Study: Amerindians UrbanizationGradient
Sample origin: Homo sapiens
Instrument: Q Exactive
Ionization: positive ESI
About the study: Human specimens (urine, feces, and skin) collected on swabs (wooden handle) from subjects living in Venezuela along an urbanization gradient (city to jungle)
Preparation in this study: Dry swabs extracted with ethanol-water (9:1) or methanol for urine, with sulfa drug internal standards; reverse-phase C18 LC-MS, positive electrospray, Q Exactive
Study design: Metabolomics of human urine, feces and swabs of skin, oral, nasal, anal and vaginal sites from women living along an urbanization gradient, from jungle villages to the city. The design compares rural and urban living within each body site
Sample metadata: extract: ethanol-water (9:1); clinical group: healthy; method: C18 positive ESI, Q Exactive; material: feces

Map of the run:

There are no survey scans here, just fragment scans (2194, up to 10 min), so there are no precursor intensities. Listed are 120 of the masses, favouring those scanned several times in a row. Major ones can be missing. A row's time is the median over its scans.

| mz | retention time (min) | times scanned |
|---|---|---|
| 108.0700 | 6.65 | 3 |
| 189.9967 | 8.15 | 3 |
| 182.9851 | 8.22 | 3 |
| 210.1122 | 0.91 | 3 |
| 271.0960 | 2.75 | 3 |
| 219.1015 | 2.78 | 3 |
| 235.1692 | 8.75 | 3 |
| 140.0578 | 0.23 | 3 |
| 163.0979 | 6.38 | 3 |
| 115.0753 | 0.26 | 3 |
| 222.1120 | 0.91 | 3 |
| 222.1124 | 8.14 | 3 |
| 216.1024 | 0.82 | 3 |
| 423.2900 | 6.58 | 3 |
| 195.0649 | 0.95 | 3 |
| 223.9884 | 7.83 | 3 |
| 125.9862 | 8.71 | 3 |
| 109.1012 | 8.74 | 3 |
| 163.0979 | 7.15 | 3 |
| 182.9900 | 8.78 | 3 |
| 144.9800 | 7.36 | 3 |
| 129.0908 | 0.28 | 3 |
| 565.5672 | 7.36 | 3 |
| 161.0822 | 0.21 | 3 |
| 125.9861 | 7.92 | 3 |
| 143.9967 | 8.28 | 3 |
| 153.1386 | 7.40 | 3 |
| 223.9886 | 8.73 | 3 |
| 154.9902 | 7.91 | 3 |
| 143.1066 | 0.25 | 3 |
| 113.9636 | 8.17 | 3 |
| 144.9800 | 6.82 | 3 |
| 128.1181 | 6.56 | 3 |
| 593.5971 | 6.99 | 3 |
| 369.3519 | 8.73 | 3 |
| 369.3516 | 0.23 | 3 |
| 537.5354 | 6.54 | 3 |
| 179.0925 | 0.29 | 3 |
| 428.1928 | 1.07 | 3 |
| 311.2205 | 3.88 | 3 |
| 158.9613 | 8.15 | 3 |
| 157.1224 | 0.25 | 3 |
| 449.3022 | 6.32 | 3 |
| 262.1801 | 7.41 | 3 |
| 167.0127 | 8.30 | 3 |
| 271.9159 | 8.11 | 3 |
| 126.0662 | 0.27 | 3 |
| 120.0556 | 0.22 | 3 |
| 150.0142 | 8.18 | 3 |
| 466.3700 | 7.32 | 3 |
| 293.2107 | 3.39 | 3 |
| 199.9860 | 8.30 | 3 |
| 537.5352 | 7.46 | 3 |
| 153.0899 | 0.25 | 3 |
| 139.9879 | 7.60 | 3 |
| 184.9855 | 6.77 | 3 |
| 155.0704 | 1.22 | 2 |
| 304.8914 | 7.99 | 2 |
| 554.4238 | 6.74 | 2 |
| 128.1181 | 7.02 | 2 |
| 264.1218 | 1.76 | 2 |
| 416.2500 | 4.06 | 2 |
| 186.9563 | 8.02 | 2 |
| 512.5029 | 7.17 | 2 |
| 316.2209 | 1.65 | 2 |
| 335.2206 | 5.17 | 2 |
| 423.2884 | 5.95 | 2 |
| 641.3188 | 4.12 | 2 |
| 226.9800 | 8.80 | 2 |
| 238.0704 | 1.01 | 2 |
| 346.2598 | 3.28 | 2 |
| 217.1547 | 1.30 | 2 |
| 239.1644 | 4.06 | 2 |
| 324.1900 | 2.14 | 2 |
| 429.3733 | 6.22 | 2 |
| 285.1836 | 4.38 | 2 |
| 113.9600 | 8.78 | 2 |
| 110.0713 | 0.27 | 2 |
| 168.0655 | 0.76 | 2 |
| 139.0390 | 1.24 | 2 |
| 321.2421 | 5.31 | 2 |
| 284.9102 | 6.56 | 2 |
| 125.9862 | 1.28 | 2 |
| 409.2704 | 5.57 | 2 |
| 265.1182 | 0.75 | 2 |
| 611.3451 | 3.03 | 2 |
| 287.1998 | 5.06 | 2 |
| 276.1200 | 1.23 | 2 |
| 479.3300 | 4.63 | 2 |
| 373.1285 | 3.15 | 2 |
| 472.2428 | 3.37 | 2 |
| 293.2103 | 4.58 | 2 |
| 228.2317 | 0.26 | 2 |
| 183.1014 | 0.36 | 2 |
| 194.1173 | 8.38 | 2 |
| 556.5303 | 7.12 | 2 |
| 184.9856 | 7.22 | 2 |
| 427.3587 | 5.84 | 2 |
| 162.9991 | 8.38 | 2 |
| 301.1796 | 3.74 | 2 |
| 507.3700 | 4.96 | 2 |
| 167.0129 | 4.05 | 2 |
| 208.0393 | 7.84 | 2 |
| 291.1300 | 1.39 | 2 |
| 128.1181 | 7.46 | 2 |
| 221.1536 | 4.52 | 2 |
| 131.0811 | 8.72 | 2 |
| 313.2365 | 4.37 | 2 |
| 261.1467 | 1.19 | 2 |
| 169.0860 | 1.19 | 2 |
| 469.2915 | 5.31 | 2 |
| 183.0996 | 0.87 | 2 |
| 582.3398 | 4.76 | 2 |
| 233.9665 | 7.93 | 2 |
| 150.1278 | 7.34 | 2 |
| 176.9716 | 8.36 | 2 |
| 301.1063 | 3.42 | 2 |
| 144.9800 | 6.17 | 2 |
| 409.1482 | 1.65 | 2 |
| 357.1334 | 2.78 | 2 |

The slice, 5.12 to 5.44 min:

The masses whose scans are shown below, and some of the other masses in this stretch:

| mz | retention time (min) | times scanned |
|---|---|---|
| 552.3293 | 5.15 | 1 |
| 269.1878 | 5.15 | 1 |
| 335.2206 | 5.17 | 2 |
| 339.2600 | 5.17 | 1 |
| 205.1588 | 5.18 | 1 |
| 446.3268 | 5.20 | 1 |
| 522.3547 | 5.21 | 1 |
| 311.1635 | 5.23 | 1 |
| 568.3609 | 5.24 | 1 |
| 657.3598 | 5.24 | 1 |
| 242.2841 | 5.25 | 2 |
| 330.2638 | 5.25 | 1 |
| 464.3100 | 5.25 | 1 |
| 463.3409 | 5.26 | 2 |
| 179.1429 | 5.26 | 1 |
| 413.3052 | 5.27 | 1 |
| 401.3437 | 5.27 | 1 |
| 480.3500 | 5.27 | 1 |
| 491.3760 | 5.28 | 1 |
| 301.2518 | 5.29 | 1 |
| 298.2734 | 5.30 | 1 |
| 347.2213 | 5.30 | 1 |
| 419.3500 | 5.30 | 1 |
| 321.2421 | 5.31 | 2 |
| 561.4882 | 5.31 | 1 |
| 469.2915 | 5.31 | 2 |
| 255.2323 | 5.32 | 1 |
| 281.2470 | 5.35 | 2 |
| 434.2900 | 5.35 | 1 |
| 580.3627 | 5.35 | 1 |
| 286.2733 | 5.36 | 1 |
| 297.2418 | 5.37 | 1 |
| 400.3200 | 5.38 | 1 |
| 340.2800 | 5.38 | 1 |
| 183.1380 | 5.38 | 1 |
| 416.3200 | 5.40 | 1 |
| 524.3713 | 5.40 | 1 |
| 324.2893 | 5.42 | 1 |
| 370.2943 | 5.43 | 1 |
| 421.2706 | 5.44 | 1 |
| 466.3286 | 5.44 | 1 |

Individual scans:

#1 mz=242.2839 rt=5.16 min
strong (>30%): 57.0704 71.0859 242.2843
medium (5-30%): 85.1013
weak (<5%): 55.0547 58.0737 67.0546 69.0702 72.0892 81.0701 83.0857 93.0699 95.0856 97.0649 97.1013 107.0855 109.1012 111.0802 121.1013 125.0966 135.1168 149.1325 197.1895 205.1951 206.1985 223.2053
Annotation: Composition C16H36N+; not identified further. Estimated probability 1.00.
Annotated peaks: 242.2843: C16H36N+ (precursor); 97.1013: C7H13+; 85.1013: C6H13+; 83.0857: C6H11+; 71.0859: C5H11+; 69.0702: C5H9+; 57.0704: C4H9+; 55.0547: C4H7+

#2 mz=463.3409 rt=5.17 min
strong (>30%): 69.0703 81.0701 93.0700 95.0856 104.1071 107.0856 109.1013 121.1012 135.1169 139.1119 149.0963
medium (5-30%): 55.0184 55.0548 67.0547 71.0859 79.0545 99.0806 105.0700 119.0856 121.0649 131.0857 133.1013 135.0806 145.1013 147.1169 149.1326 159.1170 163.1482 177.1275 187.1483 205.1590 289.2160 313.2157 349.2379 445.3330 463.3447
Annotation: Composition C28H47O5+; not identified further. Estimated probability 0.95.
Annotated peaks: 463.3447: C28H47O5+ (precursor); 445.3330: C28H45O4+; 349.2379: C21H33O4+; 289.2160: C19H29O2+; 205.1590: C14H21O+; 187.1483: C14H19+; 177.1275: C12H17O+; 163.1482: C12H19+; 159.1170: C12H15+; 149.1326: C11H17+; 149.0963: C10H13O+; 147.1169: C11H15+; 145.1013: C11H13+; 139.1119: C9H15O+; 135.1169: C10H15+; 135.0806: C9H11O+; 133.1013: C10H13+; 131.0857: C10H11+; 121.0649: C8H9O+; 119.0856: C9H11+; 109.1013: C8H13+; 107.0856: C8H11+; 105.0700: C8H9+; 99.0806: C6H11O+; 95.0856: C7H11+; 93.0700: C7H9+; 81.0701: C6H9+; 79.0545: C6H7+; 71.0859: C5H11+; 69.0703: C5H9+; 67.0547: C5H7+; 55.0548: C4H7+; 55.0184: C3H3O+

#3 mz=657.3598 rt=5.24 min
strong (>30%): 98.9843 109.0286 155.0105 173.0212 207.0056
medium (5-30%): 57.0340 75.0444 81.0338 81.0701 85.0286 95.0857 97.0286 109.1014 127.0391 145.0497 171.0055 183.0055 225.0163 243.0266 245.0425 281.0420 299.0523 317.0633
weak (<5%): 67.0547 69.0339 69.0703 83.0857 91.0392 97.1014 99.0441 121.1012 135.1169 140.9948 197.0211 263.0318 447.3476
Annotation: By mass alone: 109.1014 C8H13+, 95.0857 C7H11+, 85.0286 C4H5O2+, 81.0701 C6H9+, 81.0338 C5H5O+, 75.0444 C3H7O2+, 57.0340 C3H5O+. Ranked ion formulas (unconfirmed): C35H54NaO10+, score 0.14. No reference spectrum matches.

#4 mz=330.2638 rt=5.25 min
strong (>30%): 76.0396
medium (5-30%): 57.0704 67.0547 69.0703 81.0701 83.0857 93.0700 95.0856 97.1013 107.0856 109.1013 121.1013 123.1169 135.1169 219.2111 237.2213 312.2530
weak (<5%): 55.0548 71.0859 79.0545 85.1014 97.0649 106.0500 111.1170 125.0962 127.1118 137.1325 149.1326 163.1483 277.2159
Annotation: Putatively 3-hydroxyhexadecanoyl glycine (C18H35NO4, [M+H]+): CCCCCCCCCCCCCC(O)CC(=O)NCC(=O)O The spectrum does not place double bonds or branches.
Annotated peaks: 312.2530: C18H34NO3+; 237.2213: C16H29O+; 219.2111: C16H27+; 163.1483: C12H19+; 149.1326: C11H17+; 137.1325: C10H17+; 135.1169: C10H15+; 123.1169: C9H15+; 111.1170: C8H15+; 109.1013: C8H13+; 107.0856: C8H11+; 97.1013: C7H13+; 97.0649: C6H9O+; 95.0856: C7H11+; 93.0700: C7H9+; 85.1014: C6H13+; 83.0857: C6H11+; 81.0701: C6H9+; 79.0545: C6H7+; 76.0396: C2H6NO2+; 71.0859: C5H11+; 69.0703: C5H9+; 67.0547: C5H7+; 57.0704: C4H9+; 55.0548: C4H7+

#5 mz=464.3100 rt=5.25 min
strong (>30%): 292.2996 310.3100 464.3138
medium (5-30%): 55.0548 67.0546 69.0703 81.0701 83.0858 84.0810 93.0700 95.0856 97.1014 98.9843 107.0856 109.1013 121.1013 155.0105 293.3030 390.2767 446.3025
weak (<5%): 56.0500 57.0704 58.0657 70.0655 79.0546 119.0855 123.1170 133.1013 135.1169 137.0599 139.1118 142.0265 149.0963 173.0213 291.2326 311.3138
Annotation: Likely formula C23H46NO6P ([M+H]+, ion C23H47NO6P+). Estimated probability 0.96.
Annotated peaks: 464.3138: C23H47NO6P+ (precursor); 446.3025: C23H45NO5P+; 390.2767: C20H41NO4P+; 310.3100: C20H40NO+; 292.2996: C20H38N+; 173.0213: C3H10O6P+; 155.0105: C3H8O5P+; 135.1169: C10H15+; 109.1013: C8H13+; 107.0856: C8H11+; 98.9843: H4O4P+; 97.1014: C7H13+; 95.0856: C7H11+; 93.0700: C7H9+; 84.0810: C5H10N+; 83.0858: C6H11+; 81.0701: C6H9+; 79.0546: C6H7+; 70.0655: C4H8N+; 69.0703: C5H9+; 67.0546: C5H7+; 55.0548: C4H7+
Possible structures for C23H46NO6P [M+H]+ (probability): CCCCCC=CCC=CCCCCCCCCNCCOP(=O)(O)OCC(O)CO (in silico): 13%; something else: 87%

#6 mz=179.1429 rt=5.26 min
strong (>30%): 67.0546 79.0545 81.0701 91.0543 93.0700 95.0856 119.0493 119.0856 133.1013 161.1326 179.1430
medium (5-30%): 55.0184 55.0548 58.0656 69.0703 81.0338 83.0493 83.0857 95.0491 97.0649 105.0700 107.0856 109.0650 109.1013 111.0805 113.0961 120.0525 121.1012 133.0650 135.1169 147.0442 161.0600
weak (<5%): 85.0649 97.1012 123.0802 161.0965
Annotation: Composition C12H19O+; not identified further. Estimated probability 1.00.
Annotated peaks: 179.1430: C12H19O+ (precursor); 161.1326: C12H17+; 135.1169: C10H15+; 133.1013: C10H13+; 123.0802: C8H11O+; 119.0856: C9H11+; 113.0961: C7H13O+; 111.0805: C7H11O+; 109.1013: C8H13+; 109.0650: C7H9O+; 107.0856: C8H11+; 105.0700: C8H9+; 97.1012: C7H13+; 97.0649: C6H9O+; 95.0856: C7H11+; 95.0491: C6H7O+; 93.0700: C7H9+; 91.0543: C7H7+; 85.0649: C5H9O+; 83.0857: C6H11+; 83.0493: C5H7O+; 81.0701: C6H9+; 81.0338: C5H5O+; 79.0545: C6H7+; 69.0703: C5H9+; 67.0546: C5H7+; 55.0548: C4H7+; 55.0184: C3H3O+

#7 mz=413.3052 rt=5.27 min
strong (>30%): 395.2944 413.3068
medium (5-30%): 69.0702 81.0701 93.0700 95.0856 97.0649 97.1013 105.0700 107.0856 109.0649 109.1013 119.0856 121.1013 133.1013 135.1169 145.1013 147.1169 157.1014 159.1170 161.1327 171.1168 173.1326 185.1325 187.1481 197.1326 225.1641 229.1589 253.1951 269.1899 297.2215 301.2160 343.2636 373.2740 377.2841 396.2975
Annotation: Composition C27H41O3+; not identified further. Estimated probability 1.00.
Annotated peaks: 413.3068: C27H41O3+ (precursor); 395.2944: C27H39O2+; 377.2841: C27H37O+; 373.2740: C24H37O3+; 343.2636: C23H35O2+; 301.2160: C20H29O2+; 297.2215: C21H29O+; 269.1899: C19H25O+; 253.1951: C19H25+; 229.1589: C16H21O+; 225.1641: C17H21+; 197.1326: C15H17+; 187.1481: C14H19+; 185.1325: C14H17+; 173.1326: C13H17+; 171.1168: C13H15+; 161.1327: C12H17+; 159.1170: C12H15+; 157.1014: C12H13+; 147.1169: C11H15+; 145.1013: C11H13+; 135.1169: C10H15+; 133.1013: C10H13+; 119.0856: C9H11+; 109.1013: C8H13+; 109.0649: C7H9O+; 107.0856: C8H11+; 105.0700: C8H9+; 97.1013: C7H13+; 97.0649: C6H9O+; 95.0856: C7H11+; 93.0700: C7H9+; 81.0701: C6H9+; 69.0702: C5H9+

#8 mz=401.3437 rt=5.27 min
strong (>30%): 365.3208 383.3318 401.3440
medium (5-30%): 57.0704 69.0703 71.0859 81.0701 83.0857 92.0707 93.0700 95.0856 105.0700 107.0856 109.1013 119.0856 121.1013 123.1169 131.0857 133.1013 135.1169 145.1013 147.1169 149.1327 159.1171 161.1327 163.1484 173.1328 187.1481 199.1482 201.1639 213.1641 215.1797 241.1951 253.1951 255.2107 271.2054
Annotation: Composition C27H45O2+; not identified further. Estimated probability 0.97.
Annotated peaks: 401.3440: C27H45O2+ (precursor); 383.3318: C27H43O+; 365.3208: C27H41+; 271.2054: C19H27O+; 255.2107: C19H27+; 241.1951: C18H25+; 215.1797: C16H23+; 213.1641: C16H21+; 201.1639: C15H21+; 199.1482: C15H19+; 187.1481: C14H19+; 173.1328: C13H17+; 163.1484: C12H19+; 161.1327: C12H17+; 159.1171: C12H15+; 149.1327: C11H17+; 147.1169: C11H15+; 145.1013: C11H13+; 135.1169: C10H15+; 133.1013: C10H13+; 131.0857: C10H11+; 123.1169: C9H15+; 119.0856: C9H11+; 109.1013: C8H13+; 107.0856: C8H11+; 105.0700: C8H9+; 95.0856: C7H11+; 93.0700: C7H9+; 83.0857: C6H11+; 81.0701: C6H9+; 71.0859: C5H11+; 69.0703: C5H9+; 57.0704: C4H9+

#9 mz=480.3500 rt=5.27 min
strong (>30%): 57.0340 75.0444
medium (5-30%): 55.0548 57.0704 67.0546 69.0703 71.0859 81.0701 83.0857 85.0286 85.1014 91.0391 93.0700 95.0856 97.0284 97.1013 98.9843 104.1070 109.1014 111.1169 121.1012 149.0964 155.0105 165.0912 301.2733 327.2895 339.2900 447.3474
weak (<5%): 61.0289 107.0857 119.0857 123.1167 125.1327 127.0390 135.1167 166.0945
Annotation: By mass alone: 111.1169 C8H15+, 109.1014 C8H13+, 104.1070 C5H14NO+, 97.1013 C7H13+, 95.0856 C7H11+, 93.0700 C7H9+, 91.0391 C3H7O3+, 85.1014 C6H13+, 85.0286 C4H5O2+, 83.0857 C6H11+, 81.0701 C6H9+, 75.0444 C3H7O2+, 71.0859 C5H11+, 69.0703 C5H9+, 67.0546 C5H7+, 57.0704 C4H9+, 57.0340 C3H5O+, 55.0548 C4H7+. Ranked ion formulas (unconfirmed): C28H50NO3S+, score 0.46; C31H46NO3+, score 0.16; C24H50NO8+, score 0.09. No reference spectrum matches.

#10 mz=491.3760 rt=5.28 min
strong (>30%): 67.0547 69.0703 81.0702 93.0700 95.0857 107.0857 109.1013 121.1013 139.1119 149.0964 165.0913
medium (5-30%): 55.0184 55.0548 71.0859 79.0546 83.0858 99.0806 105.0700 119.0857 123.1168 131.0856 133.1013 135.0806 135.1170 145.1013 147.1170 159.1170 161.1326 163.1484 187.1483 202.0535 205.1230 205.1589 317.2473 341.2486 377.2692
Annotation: Composition C30H51O5+; not identified further. Estimated probability 1.00.
Annotated peaks: 377.2692: C23H37O4+; 317.2473: C21H33O2+; 205.1589: C14H21O+; 205.1230: C13H17O2+; 187.1483: C14H19+; 165.0913: C10H13O2+; 163.1484: C12H19+; 161.1326: C12H17+; 159.1170: C12H15+; 149.0964: C10H13O+; 147.1170: C11H15+; 145.1013: C11H13+; 139.1119: C9H15O+; 135.1170: C10H15+; 135.0806: C9H11O+; 133.1013: C10H13+; 131.0856: C10H11+; 123.1168: C9H15+; 119.0857: C9H11+; 109.1013: C8H13+; 107.0857: C8H11+; 105.0700: C8H9+; 99.0806: C6H11O+; 95.0857: C7H11+; 93.0700: C7H9+; 83.0858: C6H11+; 81.0702: C6H9+; 79.0546: C6H7+; 71.0859: C5H11+; 69.0703: C5H9+; 67.0547: C5H7+; 55.0548: C4H7+; 55.0184: C3H3O+

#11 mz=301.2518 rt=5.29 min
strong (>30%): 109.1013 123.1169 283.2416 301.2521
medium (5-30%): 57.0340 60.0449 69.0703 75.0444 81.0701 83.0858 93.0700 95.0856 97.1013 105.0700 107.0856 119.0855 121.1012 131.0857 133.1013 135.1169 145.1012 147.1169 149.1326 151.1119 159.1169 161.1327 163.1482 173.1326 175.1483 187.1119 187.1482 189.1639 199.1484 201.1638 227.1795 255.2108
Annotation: Composition C21H33O+; not identified further. Estimated probability 1.00.
Annotated peaks: 301.2521: C21H33O+ (precursor); 283.2416: C21H31+; 255.2108: C19H27+; 227.1795: C17H23+; 201.1638: C15H21+; 199.1484: C15H19+; 189.1639: C14H21+; 187.1482: C14H19+; 187.1119: C13H15O+; 175.1483: C13H19+; 173.1326: C13H17+; 163.1482: C12H19+; 161.1327: C12H17+; 159.1169: C12H15+; 151.1119: C10H15O+; 149.1326: C11H17+; 147.1169: C11H15+; 145.1012: C11H13+; 135.1169: C10H15+; 133.1013: C10H13+; 131.0857: C10H11+; 123.1169: C9H15+; 119.0855: C9H11+; 109.1013: C8H13+; 107.0856: C8H11+; 105.0700: C8H9+; 97.1013: C7H13+; 95.0856: C7H11+; 93.0700: C7H9+; 83.0858: C6H11+; 81.0701: C6H9+; 69.0703: C5H9+; 57.0340: C3H5O+

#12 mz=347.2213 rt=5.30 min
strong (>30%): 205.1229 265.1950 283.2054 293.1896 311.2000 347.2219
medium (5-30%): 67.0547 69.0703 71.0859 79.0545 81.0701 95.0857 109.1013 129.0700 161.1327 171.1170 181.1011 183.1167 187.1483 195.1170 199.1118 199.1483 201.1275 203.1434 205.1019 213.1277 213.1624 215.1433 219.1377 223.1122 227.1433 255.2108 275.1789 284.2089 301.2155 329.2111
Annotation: Likely formula C21H30O4 ([M+H]+, ion C21H31O4+). Estimated probability 0.82.
Annotated peaks: 347.2219: C21H31O4+ (precursor); 329.2111: C21H29O3+; 311.2000: C21H27O2+; 301.2155: C20H29O2+; 293.1896: C21H25O+; 283.2054: C20H27O+; 275.1789: C21H23+; 265.1950: C20H25+; 255.2108: C19H27+; 227.1433: C16H19O+; 219.1377: C14H19O2+; 215.1433: C15H19O+; 213.1277: C15H17O+; 205.1229: C13H17O2+; 203.1434: C14H19O+; 201.1275: C14H17O+; 199.1483: C15H19+; 199.1118: C14H15O+; 187.1483: C14H19+; 183.1167: C14H15+; 181.1011: C14H13+; 171.1170: C13H15+; 161.1327: C12H17+; 129.0700: C10H9+; 109.1013: C8H13+; 95.0857: C7H11+; 81.0701: C6H9+; 79.0545: C6H7+; 71.0859: C5H11+; 69.0703: C5H9+; 67.0547: C5H7+
Possible structures for C21H30O4 [M+H]+ (probability): CC(C)=CCCC(O)C=CC1C=CC(=O)C1CC=CCCCC(=O)O: 9%; CCCCCC1=CC2=C(C(O)C1)C1C=C(C(=O)O)CCC1C(C)(C)O2: 5%; something else: 86%

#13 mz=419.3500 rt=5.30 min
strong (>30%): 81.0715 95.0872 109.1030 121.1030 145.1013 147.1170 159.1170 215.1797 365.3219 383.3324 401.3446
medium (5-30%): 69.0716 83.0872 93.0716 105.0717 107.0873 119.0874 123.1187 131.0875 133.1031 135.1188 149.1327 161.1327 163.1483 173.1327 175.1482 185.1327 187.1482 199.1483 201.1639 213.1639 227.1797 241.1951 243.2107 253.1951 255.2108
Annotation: Composition C27H47O3+; not identified further. Another ion of the same compound would help confirm this.

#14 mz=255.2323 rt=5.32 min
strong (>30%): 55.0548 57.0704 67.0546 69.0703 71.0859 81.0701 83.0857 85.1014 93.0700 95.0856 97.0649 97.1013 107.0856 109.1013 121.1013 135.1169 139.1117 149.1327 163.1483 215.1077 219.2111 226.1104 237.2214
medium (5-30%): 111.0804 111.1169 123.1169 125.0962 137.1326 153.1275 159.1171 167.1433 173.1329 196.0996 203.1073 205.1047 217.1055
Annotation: Composition C16H31O2+; not identified further. Estimated probability 1.00. Likely class: Fatty Acyls.
Annotated peaks: 237.2214: C16H29O+; 219.2111: C16H27+; 167.1433: C11H19O+; 153.1275: C10H17O+; 139.1117: C9H15O+; 137.1326: C10H17+; 135.1169: C10H15+; 125.0962: C8H13O+; 123.1169: C9H15+; 111.1169: C8H15+; 111.0804: C7H11O+; 109.1013: C8H13+; 107.0856: C8H11+; 97.1013: C7H13+; 97.0649: C6H9O+; 95.0856: C7H11+; 93.0700: C7H9+; 85.1014: C6H13+; 83.0857: C6H11+; 81.0701: C6H9+; 71.0859: C5H11+; 69.0703: C5H9+; 67.0546: C5H7+; 57.0704: C4H9+; 55.0548: C4H7+

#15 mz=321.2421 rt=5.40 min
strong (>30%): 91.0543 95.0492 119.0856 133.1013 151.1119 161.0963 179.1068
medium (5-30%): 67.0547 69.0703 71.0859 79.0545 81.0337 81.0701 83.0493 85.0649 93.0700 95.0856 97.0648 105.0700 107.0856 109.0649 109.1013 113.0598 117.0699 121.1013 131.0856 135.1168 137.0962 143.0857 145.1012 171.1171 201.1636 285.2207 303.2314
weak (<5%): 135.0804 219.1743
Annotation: Level 3: related to FA 18:3;O, with +C2H2 (+26.0157 Da). (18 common, 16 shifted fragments) So [M+H]+ of C20H32O3. The formula is firmer than the structure.
Annotated peaks: 303.2314: C20H31O2+; 285.2207: C20H29O+; 201.1636: C15H21+; 171.1171: C13H15+; 161.0963: C11H13O+; 151.1119: C10H15O+; 145.1012: C11H13+; 143.0857: C11H11+; 137.0962: C9H13O+; 135.1168: C10H15+; 135.0804: C9H11O+; 133.1013: C10H13+; 131.0856: C10H11+; 119.0856: C9H11+; 117.0699: C9H9+; 109.1013: C8H13+; 109.0649: C7H9O+; 107.0856: C8H11+; 105.0700: C8H9+; 97.0648: C6H9O+; 95.0856: C7H11+; 95.0492: C6H7O+; 93.0700: C7H9+; 91.0543: C7H7+; 83.0493: C5H7O+; 81.0701: C6H9+; 81.0337: C5H5O+; 79.0545: C6H7+; 71.0859: C5H11+; 69.0703: C5H9+; 67.0547: C5H7+

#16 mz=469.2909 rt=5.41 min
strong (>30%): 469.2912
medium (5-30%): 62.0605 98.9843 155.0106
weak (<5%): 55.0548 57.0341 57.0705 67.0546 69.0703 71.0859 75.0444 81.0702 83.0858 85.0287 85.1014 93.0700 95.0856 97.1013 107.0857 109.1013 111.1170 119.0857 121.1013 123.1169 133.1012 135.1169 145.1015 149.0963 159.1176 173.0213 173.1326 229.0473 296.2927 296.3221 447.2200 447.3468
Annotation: Probably LPG O-16:1, C22H45O8P, as [M+H]+. Estimated probability 0.88.
Annotated peaks: 469.2912: C22H46O8P+ (precursor); 229.0473: C6H14O7P+; 173.1326: C13H17+; 173.0213: C3H10O6P+; 159.1176: C12H15+; 155.0106: C3H8O5P+; 149.0963: C10H13O+; 145.1015: C11H13+; 135.1169: C10H15+; 133.1012: C10H13+; 123.1169: C9H15+; 119.0857: C9H11+; 111.1170: C8H15+; 109.1013: C8H13+; 107.0857: C8H11+; 98.9843: H4O4P+; 97.1013: C7H13+; 95.0856: C7H11+; 93.0700: C7H9+; 85.1014: C6H13+; 85.0287: C4H5O2+; 83.0858: C6H11+; 81.0702: C6H9+; 75.0444: C3H7O2+; 71.0859: C5H11+; 69.0703: C5H9+; 67.0546: C5H7+; 57.0705: C4H9+; 57.0341: C3H5O+; 55.0548: C4H7+

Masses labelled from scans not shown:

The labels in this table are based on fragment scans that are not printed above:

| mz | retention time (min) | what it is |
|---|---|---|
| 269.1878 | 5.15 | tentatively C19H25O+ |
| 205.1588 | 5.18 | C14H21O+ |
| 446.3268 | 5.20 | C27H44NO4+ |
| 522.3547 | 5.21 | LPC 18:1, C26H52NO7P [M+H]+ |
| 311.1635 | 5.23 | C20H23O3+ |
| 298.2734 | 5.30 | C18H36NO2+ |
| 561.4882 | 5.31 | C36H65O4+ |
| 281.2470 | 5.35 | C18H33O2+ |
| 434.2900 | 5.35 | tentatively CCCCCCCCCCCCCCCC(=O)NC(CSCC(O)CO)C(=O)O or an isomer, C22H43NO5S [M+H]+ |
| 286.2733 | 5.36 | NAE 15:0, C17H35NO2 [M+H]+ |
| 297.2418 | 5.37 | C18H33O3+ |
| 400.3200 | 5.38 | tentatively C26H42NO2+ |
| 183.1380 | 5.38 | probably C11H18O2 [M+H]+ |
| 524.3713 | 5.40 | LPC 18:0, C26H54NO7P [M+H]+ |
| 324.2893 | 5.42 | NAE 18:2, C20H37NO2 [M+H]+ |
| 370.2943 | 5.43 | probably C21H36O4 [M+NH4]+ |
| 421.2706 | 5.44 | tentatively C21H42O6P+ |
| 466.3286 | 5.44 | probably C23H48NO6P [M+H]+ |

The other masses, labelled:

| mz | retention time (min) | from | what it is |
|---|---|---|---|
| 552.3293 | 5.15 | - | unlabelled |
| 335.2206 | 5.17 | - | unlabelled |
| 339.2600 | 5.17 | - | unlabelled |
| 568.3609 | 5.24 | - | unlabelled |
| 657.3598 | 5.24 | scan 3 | unlabelled |
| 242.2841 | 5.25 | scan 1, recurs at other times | C16H36N+ (perhaps background, or a peak's tail) |
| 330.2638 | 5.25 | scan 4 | putatively 3-hydroxyhexadecanoyl glycine or an isomer, C18H35NO4 [M+H]+ |
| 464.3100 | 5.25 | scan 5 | probably C23H46NO6P [M+H]+ |
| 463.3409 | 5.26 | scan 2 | C28H47O5+ |
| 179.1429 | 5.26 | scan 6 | C12H19O+ |
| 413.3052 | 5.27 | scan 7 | C27H41O3+ |
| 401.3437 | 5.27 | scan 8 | C27H45O2+ |
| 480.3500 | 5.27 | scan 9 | unlabelled |
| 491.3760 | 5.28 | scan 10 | C30H51O5+ |
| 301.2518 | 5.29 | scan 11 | C21H33O+ |
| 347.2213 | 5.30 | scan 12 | probably C21H30O4 [M+H]+ |
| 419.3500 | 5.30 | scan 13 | probably C27H47O3+ |
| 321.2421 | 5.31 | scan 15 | probably C20H32O3 [M+H]+ |
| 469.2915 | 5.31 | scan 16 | likely LPG O-16:1, C22H45O8P [M+H]+ |
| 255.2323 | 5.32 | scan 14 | C16H31O2+ |
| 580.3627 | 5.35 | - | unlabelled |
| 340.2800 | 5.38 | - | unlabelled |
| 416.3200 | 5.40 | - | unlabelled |